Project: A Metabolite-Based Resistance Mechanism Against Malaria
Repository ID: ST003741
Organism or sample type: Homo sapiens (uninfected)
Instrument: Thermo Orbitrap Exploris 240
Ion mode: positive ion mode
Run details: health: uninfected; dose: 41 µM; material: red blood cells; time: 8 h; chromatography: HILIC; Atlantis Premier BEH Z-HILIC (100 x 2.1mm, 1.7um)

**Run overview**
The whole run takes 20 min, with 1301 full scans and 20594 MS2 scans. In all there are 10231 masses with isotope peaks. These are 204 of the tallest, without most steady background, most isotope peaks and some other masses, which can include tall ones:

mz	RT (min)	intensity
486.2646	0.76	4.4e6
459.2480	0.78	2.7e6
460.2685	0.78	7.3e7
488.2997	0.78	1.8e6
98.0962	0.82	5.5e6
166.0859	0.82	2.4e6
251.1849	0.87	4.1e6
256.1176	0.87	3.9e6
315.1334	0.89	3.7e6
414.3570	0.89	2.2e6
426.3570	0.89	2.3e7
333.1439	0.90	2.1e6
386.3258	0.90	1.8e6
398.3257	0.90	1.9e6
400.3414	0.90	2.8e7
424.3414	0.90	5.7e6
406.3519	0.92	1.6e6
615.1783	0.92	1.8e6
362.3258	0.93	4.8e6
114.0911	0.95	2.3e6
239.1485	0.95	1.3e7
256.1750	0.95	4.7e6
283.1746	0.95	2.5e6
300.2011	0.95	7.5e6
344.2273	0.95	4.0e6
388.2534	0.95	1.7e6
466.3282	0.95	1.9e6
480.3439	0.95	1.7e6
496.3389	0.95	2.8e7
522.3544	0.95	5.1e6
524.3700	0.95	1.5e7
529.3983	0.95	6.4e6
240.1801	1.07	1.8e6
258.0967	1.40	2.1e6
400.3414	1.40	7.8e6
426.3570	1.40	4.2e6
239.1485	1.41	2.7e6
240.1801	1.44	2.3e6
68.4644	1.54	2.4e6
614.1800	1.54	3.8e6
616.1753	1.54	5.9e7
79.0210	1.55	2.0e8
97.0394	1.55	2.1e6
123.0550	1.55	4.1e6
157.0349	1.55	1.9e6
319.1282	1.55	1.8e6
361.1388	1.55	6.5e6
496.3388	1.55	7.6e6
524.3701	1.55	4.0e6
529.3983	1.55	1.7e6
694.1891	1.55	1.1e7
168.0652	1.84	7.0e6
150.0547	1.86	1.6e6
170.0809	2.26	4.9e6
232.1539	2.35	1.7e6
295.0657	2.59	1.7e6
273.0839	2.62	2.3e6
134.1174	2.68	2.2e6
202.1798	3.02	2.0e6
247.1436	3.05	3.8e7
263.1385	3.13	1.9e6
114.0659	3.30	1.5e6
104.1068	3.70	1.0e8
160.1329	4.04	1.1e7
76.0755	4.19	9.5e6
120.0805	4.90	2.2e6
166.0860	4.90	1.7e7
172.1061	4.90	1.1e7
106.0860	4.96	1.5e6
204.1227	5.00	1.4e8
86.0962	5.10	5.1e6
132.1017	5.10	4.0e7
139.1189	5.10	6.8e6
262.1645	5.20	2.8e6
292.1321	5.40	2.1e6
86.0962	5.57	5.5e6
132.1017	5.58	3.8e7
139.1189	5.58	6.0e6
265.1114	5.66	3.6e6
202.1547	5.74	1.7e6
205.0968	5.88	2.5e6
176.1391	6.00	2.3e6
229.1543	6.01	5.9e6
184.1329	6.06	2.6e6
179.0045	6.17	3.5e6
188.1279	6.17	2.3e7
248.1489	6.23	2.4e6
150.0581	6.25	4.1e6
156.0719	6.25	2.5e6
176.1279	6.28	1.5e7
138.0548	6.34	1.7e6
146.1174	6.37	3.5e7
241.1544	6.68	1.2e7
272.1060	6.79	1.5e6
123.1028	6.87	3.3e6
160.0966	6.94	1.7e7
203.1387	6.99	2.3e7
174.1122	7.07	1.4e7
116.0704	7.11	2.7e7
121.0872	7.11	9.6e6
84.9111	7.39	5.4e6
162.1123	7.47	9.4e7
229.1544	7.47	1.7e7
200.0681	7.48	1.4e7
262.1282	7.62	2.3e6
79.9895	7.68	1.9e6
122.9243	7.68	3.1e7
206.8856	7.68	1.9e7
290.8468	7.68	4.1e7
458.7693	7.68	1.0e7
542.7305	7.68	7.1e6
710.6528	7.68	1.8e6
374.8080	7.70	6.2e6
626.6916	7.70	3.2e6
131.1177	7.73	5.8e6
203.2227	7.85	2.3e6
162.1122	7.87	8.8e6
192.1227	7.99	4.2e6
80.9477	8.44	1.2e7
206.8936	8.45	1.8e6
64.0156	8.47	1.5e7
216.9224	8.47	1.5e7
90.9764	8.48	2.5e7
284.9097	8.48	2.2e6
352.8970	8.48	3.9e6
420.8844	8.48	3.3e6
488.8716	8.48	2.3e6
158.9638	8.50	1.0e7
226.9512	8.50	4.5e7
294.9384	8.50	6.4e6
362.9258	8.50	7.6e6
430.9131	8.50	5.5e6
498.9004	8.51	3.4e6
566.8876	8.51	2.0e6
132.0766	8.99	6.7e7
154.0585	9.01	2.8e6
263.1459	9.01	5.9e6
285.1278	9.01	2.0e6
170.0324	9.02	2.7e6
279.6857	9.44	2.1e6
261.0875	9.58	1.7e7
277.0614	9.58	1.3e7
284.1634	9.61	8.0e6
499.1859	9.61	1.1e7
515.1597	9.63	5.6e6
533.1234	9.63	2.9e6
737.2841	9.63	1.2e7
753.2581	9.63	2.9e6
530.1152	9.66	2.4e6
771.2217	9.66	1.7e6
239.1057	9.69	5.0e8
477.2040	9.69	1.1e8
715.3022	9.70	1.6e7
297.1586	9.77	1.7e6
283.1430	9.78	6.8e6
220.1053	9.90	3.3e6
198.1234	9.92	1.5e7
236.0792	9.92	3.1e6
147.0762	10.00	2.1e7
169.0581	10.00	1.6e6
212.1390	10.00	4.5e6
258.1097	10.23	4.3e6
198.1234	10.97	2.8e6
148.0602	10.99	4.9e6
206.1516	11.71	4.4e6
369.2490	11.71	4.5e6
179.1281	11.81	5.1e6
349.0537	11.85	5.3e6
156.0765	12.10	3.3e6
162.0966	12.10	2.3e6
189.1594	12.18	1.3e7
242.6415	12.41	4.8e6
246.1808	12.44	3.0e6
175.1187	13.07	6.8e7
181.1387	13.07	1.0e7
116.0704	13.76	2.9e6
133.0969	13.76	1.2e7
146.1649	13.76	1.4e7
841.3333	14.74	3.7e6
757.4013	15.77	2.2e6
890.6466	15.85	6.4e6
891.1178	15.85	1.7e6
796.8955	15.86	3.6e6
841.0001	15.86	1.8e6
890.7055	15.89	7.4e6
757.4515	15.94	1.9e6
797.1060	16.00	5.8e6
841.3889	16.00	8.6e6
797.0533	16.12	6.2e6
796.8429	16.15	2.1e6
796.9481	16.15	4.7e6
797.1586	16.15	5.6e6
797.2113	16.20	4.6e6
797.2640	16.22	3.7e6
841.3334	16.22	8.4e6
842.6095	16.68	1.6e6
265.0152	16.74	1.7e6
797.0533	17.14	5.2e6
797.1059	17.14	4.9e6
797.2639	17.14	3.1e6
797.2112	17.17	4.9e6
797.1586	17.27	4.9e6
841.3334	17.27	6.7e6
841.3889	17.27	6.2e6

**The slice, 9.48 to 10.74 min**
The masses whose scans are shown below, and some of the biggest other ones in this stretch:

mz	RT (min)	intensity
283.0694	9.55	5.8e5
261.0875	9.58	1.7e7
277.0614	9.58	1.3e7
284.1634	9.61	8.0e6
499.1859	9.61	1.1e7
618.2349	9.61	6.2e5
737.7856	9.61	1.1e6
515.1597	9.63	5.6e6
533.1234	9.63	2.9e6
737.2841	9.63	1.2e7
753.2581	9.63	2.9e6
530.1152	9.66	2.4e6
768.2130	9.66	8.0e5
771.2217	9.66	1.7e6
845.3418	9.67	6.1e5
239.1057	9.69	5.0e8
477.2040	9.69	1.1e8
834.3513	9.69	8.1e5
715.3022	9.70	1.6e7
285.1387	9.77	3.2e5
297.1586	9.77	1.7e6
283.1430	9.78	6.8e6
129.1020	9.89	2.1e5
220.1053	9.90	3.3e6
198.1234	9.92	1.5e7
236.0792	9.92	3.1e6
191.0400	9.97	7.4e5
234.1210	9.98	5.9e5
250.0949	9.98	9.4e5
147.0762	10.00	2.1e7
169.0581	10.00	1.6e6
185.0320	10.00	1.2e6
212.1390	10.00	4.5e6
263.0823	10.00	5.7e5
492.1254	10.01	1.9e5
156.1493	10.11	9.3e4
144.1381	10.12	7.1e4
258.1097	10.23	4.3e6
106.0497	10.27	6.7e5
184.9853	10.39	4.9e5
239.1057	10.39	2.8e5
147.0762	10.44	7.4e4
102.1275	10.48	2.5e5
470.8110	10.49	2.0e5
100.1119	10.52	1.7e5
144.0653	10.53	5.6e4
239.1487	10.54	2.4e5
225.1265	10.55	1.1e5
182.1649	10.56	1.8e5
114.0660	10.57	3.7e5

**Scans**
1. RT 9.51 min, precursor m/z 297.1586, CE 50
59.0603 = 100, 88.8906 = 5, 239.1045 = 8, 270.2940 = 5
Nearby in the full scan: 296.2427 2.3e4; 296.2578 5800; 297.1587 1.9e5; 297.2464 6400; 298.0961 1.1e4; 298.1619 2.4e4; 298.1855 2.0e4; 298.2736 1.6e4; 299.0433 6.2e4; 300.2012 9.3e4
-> Tentative composition C18H21N2O2+. This scan alone may not settle the call.
Annotated peaks:
- 59.0603 = C2H7N2+

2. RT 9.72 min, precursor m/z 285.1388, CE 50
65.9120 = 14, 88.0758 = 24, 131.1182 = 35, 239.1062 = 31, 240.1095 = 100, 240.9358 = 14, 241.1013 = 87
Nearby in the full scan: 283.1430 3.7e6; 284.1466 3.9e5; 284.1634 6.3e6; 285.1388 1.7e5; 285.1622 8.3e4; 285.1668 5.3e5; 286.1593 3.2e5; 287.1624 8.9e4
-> By mass alone: 131.1182 C6H15N2O+, 88.0758 C4H10NO+. The spectrum may be mixed.

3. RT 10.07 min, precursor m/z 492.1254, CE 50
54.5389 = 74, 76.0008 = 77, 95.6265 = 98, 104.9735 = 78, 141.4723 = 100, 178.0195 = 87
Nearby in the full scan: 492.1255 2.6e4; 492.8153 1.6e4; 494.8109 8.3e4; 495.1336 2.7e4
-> Tentative composition C25H23ClN5O2S+. Some main peaks are unassigned, so the spectrum may be mixed.

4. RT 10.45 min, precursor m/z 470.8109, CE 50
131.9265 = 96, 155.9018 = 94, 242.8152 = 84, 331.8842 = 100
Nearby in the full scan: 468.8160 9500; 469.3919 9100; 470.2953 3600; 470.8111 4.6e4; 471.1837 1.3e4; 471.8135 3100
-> Reads as inorganic or metal-containing ion.

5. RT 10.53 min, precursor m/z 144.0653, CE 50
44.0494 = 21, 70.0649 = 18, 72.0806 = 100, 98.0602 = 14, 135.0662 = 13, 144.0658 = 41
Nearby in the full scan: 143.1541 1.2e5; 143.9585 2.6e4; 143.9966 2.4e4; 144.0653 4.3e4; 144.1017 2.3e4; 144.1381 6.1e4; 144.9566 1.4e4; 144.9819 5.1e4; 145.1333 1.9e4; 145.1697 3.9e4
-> [M+H]+ of C6H9NO3; best candidate, uncertain: Trimethadione, CN1C(=O)OC(C)(C)C1=O. The spectrum may be mixed.
Possible structures for C6H9NO3 [M+H]+ (probability):
- Trimethadione, CN1C(=O)OC(C)(C)C1=O: 0.51
- not listed: 0.49
Annotated peaks:
- 144.0658 = C6H10NO3+ precursor
- 98.0602 = C5H8NO+ loss of CH2O2
- 72.0806 = C4H10N+ loss of C2O3
- 70.0649 = C4H8N+ loss of C2H2O3
- 44.0494 = C2H6N+ loss of C4H4O3

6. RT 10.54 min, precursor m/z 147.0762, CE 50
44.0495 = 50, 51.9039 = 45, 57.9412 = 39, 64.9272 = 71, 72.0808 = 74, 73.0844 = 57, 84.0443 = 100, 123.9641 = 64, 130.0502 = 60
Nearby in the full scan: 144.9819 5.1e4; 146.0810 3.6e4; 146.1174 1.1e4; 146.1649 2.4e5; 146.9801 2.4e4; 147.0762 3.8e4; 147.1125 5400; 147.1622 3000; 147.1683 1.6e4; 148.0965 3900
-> Tentatively Glutamine, NC(=O)CCC(N)C(=O)O or a related isomer (C5H10N2O3, [M+H]+). The spectrum may be mixed.
Possible structures for C5H10N2O3 [M+H]+ (probability):
- Glutamine, NC(=O)CCC(N)C(=O)O: 0.33
- not listed: 0.67
Annotated peaks:
- 130.0502 = C5H8NO3+ loss of NH3
- 84.0443 = C4H6NO+ loss of CH5NO2
- 72.0808 = C4H10N+ loss of CHNO3
- 44.0495 = C2H6N+ loss of C3H5NO3

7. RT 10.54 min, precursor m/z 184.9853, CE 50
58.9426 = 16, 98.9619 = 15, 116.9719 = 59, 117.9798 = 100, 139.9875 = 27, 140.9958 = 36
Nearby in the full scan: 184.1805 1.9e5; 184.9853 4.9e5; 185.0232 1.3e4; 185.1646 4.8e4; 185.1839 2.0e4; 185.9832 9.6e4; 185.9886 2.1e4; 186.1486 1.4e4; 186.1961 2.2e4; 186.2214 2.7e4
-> Reads as inorganic or metal-containing ion.

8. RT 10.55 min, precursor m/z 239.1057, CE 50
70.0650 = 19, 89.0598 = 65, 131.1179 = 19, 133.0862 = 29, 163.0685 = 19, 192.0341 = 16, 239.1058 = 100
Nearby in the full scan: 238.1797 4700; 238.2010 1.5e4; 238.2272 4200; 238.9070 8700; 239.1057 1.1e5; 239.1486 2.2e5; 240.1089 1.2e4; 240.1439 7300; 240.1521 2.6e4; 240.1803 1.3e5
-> Likely 4-(2-Hydroxyethyl)-1-piperazineethanesulfonic acid, O=S(=O)(O)CCN1CCN(CCO)CC1 or a close isomer (C8H18N2O4S, [M+H]+). The spectrum may be mixed.
Possible structures for C8H18N2O4S [M+H]+ (probability):
- 4-(2-Hydroxyethyl)-1-piperazineethanesulfonic acid, O=S(=O)(O)CCN1CCN(CCO)CC1: 0.42
- not listed: 0.58
Annotated peaks:
- 239.1058 = C8H19N2O4S+ precursor
- 133.0862 = C6H13O3+ loss of C2H6N2OS
- 131.1179 = C6H15N2O+ loss of C2H4O3S
- 89.0598 = C4H9O2+ loss of C4H10N2O2S
- 70.0650 = C4H8N+ loss of C4H11NO4S

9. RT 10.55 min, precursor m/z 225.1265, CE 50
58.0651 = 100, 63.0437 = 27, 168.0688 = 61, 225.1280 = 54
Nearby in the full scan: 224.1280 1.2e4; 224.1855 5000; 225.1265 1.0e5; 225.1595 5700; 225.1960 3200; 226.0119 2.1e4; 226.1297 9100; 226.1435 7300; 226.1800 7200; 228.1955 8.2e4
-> Likely formula C8H20N2O3S ([M+H]+, ion C8H21N2O3S+).
Annotated peaks:
- 225.1280 = C8H21N2O3S+ precursor
- 168.0688 = C5H14NO3S+ loss of C3H7N
- 63.0437 = C2H7O2+ loss of C6H14N2OS
- 58.0651 = C3H8N+ loss of C5H13NO3S

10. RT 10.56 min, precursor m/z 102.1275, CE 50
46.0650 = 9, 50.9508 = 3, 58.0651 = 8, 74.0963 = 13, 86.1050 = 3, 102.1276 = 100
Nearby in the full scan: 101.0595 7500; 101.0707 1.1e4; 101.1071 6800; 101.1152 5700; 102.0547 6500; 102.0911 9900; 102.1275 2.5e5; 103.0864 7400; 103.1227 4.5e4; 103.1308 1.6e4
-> [M+H]+ of C6H15N, probably Triethylamine, CCN(CC)CC. Likely class: Organonitrogen compounds.
Possible structures for C6H15N [M+H]+ (probability):
- Triethylamine, CCN(CC)CC: 0.70
- not listed: 0.30
Annotated peaks:
- 102.1276 = C6H16N+ precursor
- 74.0963 = C4H12N+ loss of C2H4
- 58.0651 = C3H8N+ loss of C3H8
- 46.0650 = C2H8N+ loss of C4H8

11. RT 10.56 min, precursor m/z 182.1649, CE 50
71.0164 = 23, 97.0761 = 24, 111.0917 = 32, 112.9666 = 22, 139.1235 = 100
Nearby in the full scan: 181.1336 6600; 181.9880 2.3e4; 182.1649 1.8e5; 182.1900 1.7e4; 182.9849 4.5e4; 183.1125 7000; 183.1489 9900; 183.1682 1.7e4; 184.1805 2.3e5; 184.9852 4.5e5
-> Likely formula C10H19N3 ([M+H]+, ion C10H20N3+).
Annotated peaks:
- 139.1235 = C8H15N2+ loss of C2H5N
- 111.0917 = C6H11N2+ loss of C4H9N
- 97.0761 = C5H9N2+ loss of C5H11N

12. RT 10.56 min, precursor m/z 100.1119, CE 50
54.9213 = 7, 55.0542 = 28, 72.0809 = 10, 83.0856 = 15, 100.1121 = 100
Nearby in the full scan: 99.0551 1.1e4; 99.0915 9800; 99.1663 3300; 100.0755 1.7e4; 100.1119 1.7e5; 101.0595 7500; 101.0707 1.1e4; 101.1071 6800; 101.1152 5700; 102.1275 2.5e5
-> Likely formula C6H13N ([M+H]+, ion C6H14N+). Likely class: Organonitrogen compounds.
Possible structures for C6H13N [M+H]+ (probability):
- Cyclohexylamine, NC1CCCCC1: 0.12
- 2,2,3,3-tetramethylaziridine, CC1(C)NC1(C)C: 0.04
- not listed: 0.84
Annotated peaks:
- 100.1121 = C6H14N+ precursor
- 83.0856 = C6H11+ loss of NH3
- 72.0809 = C4H10N+ loss of C2H4
- 55.0542 = C4H7+ loss of C2H7N

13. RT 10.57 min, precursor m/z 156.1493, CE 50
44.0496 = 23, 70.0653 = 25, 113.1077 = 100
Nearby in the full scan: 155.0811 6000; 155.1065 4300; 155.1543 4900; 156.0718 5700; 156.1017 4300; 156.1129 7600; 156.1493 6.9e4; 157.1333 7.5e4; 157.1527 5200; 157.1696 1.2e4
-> Likely formula C8H17N3 ([M+H]+, ion C8H18N3+).
Annotated peaks:
- 113.1077 = C6H13N2+ loss of C2H5N
- 70.0653 = C4H8N+ loss of C4H10N2
- 44.0496 = C2H6N+ loss of C6H12N2

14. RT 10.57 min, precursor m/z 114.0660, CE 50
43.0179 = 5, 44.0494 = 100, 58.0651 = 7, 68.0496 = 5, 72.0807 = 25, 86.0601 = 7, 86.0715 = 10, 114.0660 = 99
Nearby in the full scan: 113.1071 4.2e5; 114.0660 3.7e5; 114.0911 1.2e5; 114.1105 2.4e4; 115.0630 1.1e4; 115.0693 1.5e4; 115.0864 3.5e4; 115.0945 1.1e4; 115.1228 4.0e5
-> [M+H]+ of C4H7N3O, probably Creatinine, CN1CC(=O)NC1=N.
Possible structures for C4H7N3O [M+H]+ (probability):
- Creatinine, CN1CC(=O)NC1=N: 0.87
- not listed: 0.13
Annotated peaks:
- 114.0660 = C4H8N3O+ precursor
- 86.0715 = C3H8N3+ loss of CO
- 58.0651 = C3H8N+ loss of CN2O
- 44.0494 = C2H6N+ loss of C2H2N2O
- 43.0179 = C2H3O+ loss of C2H5N3

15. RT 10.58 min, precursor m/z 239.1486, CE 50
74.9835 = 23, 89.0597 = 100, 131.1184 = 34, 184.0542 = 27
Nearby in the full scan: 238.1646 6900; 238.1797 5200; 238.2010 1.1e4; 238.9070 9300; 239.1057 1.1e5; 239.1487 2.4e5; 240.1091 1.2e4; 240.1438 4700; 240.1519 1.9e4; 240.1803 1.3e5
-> Likely formula C10H22O6 ([M+H]+, ion C10H23O6+).
Possible structures for C10H22O6 [M+H]+ (probability):
- pentaethylene glycol, OCCOCCOCCOCCOCCO: 0.46
- not listed: 0.54
Annotated peaks:
- 89.0597 = C4H9O2+ loss of C6H14O4

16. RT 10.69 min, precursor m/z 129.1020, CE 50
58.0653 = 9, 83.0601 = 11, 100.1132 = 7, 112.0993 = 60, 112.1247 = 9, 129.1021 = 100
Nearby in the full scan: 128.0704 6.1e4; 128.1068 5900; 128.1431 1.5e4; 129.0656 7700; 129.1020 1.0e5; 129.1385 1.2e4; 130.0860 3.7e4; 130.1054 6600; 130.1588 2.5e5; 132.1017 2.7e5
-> Composition C6H13N2O+; not identified further.
Possible structures (probability):
- 4-hydroxy-1,5-dimethyl-2,3-dihydropyrazine, CC1=CN(C)CCN1O as [M+H]+: 0.15
- 3-ethyl-1-methyl-4,5-dihydroimidazol-1-ium-4-ol, CCN1C=[N+](C)CC1O as [M]+: 0.05
- 1-ethyl-3-methyl-4,5-dihydroimidazol-1-ium-4-ol, CC[N+]1=CN(C)C(O)C1 as [M]+: 0.05
- not listed: 0.75
Annotated peaks:
- 129.1021 = C6H13N2O+ precursor
- 83.0601 = C4H7N2+ loss of C2H6O
- 58.0653 = C3H8N+ loss of C3H5NO

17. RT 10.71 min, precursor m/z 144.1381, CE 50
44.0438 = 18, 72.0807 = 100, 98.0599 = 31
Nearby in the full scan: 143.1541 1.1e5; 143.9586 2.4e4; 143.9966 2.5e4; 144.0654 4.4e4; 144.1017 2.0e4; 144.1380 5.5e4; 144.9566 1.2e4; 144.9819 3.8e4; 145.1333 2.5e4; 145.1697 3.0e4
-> Likely formula C8H17NO ([M+H]+, ion C8H18NO+). The spectrum may be mixed.
Annotated peaks:
- 72.0807 = C4H10N+ loss of C4H8O

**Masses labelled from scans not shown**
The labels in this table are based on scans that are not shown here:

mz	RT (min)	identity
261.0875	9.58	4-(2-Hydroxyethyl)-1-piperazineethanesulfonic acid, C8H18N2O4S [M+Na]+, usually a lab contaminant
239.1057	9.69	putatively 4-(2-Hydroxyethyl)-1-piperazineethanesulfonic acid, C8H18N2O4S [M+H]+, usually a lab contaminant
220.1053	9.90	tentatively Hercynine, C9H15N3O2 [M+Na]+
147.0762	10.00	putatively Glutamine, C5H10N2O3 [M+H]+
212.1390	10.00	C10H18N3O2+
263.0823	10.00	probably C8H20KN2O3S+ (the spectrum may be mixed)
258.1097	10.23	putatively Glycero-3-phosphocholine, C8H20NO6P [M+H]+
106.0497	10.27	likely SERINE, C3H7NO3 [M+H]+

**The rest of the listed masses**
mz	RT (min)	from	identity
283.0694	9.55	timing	probably [M+2Na-H]+ of the molecule that gives 261.0875 (C8H18N2O4S), usually a lab contaminant
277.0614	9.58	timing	probably [M+K]+ of the molecule that gives 261.0875 (C8H18N2O4S), usually a lab contaminant
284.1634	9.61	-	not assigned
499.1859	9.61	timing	probably [2M+Na]+ of the molecule that gives 261.0875 (C8H18N2O4S), usually a lab contaminant
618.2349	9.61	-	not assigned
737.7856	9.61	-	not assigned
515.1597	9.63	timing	probably [2M+K]+ of the molecule that gives 261.0875 (C8H18N2O4S), usually a lab contaminant
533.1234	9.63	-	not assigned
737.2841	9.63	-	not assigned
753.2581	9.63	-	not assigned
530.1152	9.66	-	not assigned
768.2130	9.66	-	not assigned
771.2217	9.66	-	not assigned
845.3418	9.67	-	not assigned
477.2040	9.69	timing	probably [2M+H]+ of the molecule that gives 239.1057 (C8H18N2O4S), usually a lab contaminant
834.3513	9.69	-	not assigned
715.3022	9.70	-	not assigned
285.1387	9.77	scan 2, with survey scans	probably an isotope peak of 283.1430
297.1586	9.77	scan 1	tentatively C18H21N2O2+
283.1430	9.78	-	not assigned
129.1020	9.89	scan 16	C6H13N2O+
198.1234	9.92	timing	probably [M+H]+ of the molecule that gives 220.1053 (tentatively Hercynine)
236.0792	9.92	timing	probably [M+K]+ of the molecule that gives 220.1053 (tentatively Hercynine)
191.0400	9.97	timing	probably [M+2Na-H]+ of the molecule that gives 147.0762 (putatively Glutamine)
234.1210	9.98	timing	probably [M+Na]+ of the molecule that gives 212.1390 (C10H17N3O2)
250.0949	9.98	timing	probably [M+K]+ of the molecule that gives 212.1390 (C10H17N3O2)
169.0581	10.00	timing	probably [M+Na]+ of the molecule that gives 147.0762 (putatively Glutamine)
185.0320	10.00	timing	probably [M+K]+ of the molecule that gives 147.0762 (putatively Glutamine)
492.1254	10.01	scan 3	tentatively C25H23ClN5O2S+ (the spectrum may be mixed)
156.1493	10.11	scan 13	probably C8H17N3 [M+H]+
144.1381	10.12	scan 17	probably C8H17NO [M+H]+ (the spectrum may be mixed)
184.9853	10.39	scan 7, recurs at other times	probably an inorganic or metal-containing ion (perhaps background, or a peak's tail)
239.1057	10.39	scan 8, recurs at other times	likely 4-(2-Hydroxyethyl)-1-piperazineethanesulfonic acid or an isomer, C8H18N2O4S [M+H]+ (the spectrum may be mixed), usually a lab contaminant (perhaps background, or a peak's tail)
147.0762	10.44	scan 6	tentatively Glutamine or an isomer, C5H10N2O3 [M+H]+ (the spectrum may be mixed)
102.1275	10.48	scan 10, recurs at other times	likely Triethylamine, C6H15N [M+H]+, usually a lab contaminant (perhaps background, or a peak's tail)
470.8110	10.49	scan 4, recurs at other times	probably an inorganic or metal-containing ion (perhaps background, or a peak's tail)
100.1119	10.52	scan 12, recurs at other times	probably C6H13N [M+H]+ (perhaps background, or a peak's tail)
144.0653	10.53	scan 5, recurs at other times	tentatively Trimethadione, C6H9NO3 [M+H]+ (the spectrum may be mixed) (perhaps background, or a peak's tail)
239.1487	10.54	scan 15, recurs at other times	probably C10H22O6 [M+H]+ (perhaps background, or a peak's tail)
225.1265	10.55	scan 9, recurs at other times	probably C8H20N2O3S [M+H]+ (perhaps background, or a peak's tail)
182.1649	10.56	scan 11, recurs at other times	probably C10H19N3 [M+H]+ (perhaps background, or a peak's tail)
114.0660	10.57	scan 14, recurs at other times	likely Creatinine, C4H7N3O [M+H]+ (perhaps background, or a peak's tail)

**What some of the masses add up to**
- At 9.58 min, 5 masses probably come from one molecule, 4-(2-Hydroxyethyl)-1-piperazineethanesulfonic acid (C8H18N2O4S), usually a lab contaminant: 261.0875 [M+Na]+, 277.0614 [M+K]+, 283.0694 [M+2Na-H]+, 499.1859 [2M+Na]+ and 515.1597 [2M+K]+.
- At 9.69 min, 2 masses probably come from one molecule, putatively 4-(2-Hydroxyethyl)-1-piperazineethanesulfonic acid (C8H18N2O4S), usually a lab contaminant: 239.1057 [M+H]+ and 477.2040 [2M+H]+.
- At 9.90 min, 3 masses probably come from one molecule, tentatively Hercynine (C9H15N3O2): 220.1053 [M+Na]+, 198.1234 [M+H]+ and 236.0792 [M+K]+.
- At 10.00 min, 4 masses probably come from one molecule, putatively Glutamine (C5H10N2O3): 147.0762 [M+H]+, 169.0581 [M+Na]+, 185.0320 [M+K]+ and 191.0400 [M+2Na-H]+.
- At 10.00 min, 3 masses probably come from one molecule, C10H17N3O2: 212.1390 [M+H]+, 234.1210 [M+Na]+ and 250.0949 [M+K]+.